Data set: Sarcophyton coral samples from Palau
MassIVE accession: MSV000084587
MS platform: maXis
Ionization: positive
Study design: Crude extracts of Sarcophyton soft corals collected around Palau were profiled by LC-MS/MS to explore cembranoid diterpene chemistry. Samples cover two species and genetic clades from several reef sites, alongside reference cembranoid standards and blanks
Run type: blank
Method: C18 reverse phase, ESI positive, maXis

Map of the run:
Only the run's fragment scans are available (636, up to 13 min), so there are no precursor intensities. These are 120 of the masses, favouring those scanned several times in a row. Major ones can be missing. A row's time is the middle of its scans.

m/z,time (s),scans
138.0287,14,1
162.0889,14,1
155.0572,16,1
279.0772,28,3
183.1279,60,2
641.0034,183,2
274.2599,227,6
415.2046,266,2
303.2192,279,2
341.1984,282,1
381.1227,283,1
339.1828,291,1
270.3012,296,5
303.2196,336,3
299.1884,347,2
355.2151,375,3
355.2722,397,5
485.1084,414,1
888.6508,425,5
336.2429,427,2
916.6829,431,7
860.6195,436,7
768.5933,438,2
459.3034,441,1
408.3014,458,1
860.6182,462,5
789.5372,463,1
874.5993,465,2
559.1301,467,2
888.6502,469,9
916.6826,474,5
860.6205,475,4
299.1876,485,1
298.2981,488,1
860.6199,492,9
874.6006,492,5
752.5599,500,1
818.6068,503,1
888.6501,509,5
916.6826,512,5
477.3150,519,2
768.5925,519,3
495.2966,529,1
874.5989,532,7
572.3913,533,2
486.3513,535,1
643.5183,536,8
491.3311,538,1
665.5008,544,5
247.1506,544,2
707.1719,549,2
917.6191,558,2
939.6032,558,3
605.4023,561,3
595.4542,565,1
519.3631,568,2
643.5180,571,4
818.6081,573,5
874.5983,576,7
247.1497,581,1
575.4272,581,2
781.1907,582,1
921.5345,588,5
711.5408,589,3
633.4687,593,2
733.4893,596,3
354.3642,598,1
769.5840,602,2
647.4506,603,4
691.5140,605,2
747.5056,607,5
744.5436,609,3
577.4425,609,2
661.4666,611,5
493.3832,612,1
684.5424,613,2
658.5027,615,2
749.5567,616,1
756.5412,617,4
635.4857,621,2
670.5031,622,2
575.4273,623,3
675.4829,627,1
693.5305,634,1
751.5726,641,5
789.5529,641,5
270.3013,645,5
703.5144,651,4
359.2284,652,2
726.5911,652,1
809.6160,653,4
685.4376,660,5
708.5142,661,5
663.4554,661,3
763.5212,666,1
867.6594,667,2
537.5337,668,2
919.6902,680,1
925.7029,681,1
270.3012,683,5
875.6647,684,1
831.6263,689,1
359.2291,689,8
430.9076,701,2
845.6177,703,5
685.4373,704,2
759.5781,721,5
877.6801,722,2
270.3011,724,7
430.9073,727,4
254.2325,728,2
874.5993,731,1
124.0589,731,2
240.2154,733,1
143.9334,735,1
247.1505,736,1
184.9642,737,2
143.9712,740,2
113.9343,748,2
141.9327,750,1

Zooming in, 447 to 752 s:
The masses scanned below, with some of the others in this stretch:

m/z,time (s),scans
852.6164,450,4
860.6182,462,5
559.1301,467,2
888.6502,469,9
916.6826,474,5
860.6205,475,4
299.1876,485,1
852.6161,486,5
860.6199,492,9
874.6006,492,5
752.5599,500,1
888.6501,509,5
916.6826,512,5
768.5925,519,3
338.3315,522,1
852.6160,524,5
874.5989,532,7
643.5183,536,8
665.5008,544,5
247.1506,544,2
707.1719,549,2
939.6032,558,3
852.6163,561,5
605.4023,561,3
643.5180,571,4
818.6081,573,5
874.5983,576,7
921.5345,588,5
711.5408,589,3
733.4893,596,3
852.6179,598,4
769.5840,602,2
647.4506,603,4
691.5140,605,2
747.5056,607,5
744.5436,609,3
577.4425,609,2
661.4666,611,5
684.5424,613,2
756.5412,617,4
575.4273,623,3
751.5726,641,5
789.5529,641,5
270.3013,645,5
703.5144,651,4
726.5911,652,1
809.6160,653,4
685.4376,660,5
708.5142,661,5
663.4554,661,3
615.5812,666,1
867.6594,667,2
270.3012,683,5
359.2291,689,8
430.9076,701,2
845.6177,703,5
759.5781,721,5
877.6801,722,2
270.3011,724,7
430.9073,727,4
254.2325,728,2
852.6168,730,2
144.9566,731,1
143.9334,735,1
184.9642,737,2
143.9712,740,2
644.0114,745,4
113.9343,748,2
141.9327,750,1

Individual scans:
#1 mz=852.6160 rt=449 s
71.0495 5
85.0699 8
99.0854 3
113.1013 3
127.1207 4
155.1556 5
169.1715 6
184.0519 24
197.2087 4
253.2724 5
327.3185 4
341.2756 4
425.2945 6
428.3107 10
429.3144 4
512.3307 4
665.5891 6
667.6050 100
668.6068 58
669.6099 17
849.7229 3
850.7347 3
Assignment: Tentative composition C48H87NO9P+. Confidence 0.52.
Assigned peaks: 71.0495 C4H7O+; 665.5891 C45H77O3+

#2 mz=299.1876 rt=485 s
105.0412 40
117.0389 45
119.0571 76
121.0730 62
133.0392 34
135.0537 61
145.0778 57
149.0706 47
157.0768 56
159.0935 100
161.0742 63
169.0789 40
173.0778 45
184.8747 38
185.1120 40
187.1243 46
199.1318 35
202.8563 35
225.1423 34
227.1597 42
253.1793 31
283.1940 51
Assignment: Small ions: 133.0392 C7H5N2O+.

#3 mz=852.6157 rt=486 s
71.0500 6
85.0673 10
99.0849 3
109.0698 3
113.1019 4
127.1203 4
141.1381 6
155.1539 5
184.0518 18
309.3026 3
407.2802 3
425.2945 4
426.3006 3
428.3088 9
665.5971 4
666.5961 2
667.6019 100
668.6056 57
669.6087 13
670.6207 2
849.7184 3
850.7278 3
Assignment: Tentative composition C48H87NO9P+. Confidence 0.52.
Assigned peaks: 71.0500 C4H7O+; 667.6019 C45H79O3+

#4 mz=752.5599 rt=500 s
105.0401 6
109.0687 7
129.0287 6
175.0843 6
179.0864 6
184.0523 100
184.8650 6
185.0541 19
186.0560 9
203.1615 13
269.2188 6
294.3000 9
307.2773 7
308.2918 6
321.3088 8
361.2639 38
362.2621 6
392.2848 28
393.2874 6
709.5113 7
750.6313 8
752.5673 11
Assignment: Tentative composition C43H79NO7P+. Confidence 0.79. Class: Glycerophospholipids.
Assigned peaks: 179.0864 C14H11+; 752.5673 precursor

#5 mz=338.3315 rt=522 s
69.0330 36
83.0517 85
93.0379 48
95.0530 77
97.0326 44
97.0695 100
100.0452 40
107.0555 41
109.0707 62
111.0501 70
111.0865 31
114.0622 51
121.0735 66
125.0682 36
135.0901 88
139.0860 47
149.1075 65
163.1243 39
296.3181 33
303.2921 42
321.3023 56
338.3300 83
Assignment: Small ions: 69.0330 C4H5O+.

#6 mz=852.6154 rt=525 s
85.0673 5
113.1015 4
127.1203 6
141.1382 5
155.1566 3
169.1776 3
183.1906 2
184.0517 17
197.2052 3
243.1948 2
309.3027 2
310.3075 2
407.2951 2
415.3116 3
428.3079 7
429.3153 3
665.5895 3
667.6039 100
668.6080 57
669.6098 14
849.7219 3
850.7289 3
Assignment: Tentative composition C48H87NO9P+. Confidence 0.52.
Assigned peaks: 667.6039 C45H79O3+; 668.6080 C41H83NO3P+

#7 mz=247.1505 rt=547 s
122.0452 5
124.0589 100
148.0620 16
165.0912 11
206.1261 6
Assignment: No annotation.

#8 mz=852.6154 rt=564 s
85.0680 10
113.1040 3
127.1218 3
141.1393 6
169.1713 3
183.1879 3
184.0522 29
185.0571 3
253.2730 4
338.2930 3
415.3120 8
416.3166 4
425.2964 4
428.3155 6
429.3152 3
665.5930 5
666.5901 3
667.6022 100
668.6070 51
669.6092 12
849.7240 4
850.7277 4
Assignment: Tentative composition C48H87NO9P+. Confidence 0.52.
Assigned peaks: 428.3155 C27H42NO3+; 667.6022 C45H79O3+

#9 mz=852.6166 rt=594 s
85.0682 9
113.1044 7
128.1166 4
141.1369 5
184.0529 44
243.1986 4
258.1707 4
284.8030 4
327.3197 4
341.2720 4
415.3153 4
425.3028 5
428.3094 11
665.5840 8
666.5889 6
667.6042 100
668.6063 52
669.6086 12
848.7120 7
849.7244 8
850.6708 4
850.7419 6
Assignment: Tentative composition C48H87NO9P+. Confidence 0.52.
Assigned peaks: 425.3028 C21H46O6P+; 665.5840 C38H82O6P+; 667.6042 C45H79O3+

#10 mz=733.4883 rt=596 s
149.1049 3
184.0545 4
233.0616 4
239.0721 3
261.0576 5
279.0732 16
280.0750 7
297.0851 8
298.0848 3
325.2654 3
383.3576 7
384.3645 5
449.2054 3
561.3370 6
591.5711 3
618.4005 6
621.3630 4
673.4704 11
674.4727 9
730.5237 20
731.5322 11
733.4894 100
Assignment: Not annotated.

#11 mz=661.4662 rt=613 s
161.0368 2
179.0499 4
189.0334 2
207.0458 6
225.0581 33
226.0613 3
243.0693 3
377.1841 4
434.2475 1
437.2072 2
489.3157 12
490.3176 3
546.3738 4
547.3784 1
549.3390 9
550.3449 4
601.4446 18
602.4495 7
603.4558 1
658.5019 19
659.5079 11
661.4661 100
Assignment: Tentative composition C37H66NaO8+.

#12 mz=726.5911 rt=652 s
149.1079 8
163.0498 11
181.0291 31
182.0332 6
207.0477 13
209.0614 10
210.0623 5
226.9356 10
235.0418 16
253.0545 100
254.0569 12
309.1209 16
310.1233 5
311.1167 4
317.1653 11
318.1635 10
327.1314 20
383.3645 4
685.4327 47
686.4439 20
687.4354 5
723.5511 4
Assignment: Small ions: 163.0498 C8H7N2O2+, 149.1079 C9H13N2+.

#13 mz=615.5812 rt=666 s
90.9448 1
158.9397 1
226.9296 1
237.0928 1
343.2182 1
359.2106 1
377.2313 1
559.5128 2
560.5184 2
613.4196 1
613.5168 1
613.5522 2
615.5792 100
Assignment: Likely inorganic or metal-containing ion. This scan alone may not settle the call. Confidence 0.78.

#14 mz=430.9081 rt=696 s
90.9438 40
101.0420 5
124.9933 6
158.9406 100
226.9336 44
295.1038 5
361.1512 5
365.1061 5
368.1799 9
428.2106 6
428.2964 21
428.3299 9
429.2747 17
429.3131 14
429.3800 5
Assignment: Likely inorganic or metal-containing ion. Confidence 0.80.

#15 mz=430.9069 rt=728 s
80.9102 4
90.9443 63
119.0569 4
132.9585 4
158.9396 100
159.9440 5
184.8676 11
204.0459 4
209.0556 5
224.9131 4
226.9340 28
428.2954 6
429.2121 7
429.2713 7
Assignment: Likely inorganic or metal-containing ion. Confidence 0.80.

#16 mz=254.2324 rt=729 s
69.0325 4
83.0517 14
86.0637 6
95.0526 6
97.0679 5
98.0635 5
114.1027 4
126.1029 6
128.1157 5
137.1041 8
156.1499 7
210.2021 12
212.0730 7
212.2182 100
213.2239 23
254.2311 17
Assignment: Small ions: 156.1499 C8H18N3+, 126.1029 C6H12N3+.

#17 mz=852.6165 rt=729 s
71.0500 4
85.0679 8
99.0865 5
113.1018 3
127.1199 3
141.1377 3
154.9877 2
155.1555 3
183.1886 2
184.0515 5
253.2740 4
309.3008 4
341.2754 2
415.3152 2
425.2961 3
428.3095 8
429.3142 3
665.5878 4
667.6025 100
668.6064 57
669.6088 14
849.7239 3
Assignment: Tentative composition C48H87NO9P+. Confidence 0.52.
Assigned peaks: 667.6025 C45H79O3+

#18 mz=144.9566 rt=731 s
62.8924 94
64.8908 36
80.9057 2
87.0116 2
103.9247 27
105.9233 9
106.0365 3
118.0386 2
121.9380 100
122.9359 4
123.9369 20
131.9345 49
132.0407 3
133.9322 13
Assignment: Likely inorganic or metal-containing ion. Confidence 0.80.

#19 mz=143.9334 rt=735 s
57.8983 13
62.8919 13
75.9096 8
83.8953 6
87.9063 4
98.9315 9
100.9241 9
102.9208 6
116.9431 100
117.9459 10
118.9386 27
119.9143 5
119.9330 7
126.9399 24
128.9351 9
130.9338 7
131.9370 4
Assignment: Likely inorganic or metal-containing ion. Confidence 0.80.

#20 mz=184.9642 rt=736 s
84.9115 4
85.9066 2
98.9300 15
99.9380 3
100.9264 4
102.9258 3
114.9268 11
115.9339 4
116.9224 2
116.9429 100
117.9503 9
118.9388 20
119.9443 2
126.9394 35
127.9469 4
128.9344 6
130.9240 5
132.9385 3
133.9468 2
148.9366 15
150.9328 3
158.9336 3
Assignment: Likely inorganic or metal-containing ion. Confidence 0.80.

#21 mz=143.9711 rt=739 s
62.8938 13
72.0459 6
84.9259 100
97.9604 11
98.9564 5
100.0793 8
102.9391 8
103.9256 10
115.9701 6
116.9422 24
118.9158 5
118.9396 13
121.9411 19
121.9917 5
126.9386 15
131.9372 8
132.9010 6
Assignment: Likely inorganic or metal-containing ion. Confidence 0.80.

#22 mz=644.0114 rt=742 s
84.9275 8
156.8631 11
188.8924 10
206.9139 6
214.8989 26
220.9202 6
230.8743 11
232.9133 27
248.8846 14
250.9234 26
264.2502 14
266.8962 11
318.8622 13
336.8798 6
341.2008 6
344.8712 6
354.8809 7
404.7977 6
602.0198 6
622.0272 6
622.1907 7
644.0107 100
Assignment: Likely inorganic or metal-containing ion. Confidence 0.65.

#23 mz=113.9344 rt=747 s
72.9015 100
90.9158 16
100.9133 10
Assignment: Likely inorganic or metal-containing ion. Confidence 0.80.

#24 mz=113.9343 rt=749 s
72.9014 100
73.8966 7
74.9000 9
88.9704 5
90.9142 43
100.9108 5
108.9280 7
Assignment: Likely inorganic or metal-containing ion. Confidence 0.80.

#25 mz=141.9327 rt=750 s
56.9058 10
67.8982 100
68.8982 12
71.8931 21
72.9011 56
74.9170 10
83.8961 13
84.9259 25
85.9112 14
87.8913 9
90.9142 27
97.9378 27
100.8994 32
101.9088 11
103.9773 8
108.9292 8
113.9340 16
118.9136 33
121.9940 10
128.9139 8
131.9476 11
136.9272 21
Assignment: Likely inorganic or metal-containing ion. Confidence 0.80.

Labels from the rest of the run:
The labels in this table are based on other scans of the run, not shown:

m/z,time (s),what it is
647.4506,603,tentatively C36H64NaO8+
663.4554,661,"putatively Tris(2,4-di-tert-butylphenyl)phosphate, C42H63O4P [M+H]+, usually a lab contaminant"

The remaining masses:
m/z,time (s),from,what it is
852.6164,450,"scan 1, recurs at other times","tentatively C48H87NO9P+ (perhaps background, or a peak's tail)"
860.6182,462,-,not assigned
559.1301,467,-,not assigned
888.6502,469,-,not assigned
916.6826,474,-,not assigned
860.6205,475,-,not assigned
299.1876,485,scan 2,not assigned
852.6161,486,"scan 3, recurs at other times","tentatively C48H87NO9P+ (perhaps background, or a peak's tail)"
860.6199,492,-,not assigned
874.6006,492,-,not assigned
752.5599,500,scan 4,tentatively C43H79NO7P+
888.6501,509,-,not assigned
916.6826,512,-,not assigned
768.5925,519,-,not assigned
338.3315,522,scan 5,not assigned
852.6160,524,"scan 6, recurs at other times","tentatively C48H87NO9P+ (perhaps background, or a peak's tail)"
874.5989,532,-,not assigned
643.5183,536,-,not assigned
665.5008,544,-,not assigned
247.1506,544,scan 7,not assigned
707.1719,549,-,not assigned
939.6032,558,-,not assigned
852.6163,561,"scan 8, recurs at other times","tentatively C48H87NO9P+ (perhaps background, or a peak's tail)"
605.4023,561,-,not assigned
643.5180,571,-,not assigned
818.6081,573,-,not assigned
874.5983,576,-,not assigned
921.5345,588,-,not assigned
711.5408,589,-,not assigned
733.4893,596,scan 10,not assigned
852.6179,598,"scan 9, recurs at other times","tentatively C48H87NO9P+ (perhaps background, or a peak's tail)"
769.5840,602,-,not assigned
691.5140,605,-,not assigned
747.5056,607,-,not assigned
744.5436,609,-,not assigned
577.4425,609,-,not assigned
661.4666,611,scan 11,tentatively C37H66NaO8+
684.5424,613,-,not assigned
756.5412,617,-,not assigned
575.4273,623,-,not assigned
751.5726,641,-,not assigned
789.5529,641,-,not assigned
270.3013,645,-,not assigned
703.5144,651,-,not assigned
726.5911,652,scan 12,not assigned
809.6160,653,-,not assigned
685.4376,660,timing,"probably [M+Na]+ of the molecule that gives 663.4554 (putatively Tris(2,4-di-tert-butylphenyl)phosphate), usually a lab contaminant"
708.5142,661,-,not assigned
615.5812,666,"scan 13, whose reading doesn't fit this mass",not assigned
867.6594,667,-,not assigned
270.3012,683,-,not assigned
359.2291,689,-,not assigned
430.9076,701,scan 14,probably an inorganic or metal-containing ion
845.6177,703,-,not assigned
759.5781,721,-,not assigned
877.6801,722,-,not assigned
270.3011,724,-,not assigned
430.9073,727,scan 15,probably an inorganic or metal-containing ion
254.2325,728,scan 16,not assigned
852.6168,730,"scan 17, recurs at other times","tentatively C48H87NO9P+ (perhaps background, or a peak's tail)"
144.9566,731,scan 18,probably an inorganic or metal-containing ion
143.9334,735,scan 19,probably an inorganic or metal-containing ion
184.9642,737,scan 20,probably an inorganic or metal-containing ion
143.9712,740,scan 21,probably an inorganic or metal-containing ion
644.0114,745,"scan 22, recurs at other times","probably an inorganic or metal-containing ion (perhaps background, or a peak's tail)"
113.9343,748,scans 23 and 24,probably an inorganic or metal-containing ion
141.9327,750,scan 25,probably an inorganic or metal-containing ion

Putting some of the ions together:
- At 661 s, 2 masses probably come from one molecule, putatively Tris(2,4-di-tert-butylphenyl)phosphate (C42H63O4P), usually a lab contaminant: 663.4554 [M+H]+ and 685.4376 [M+Na]+.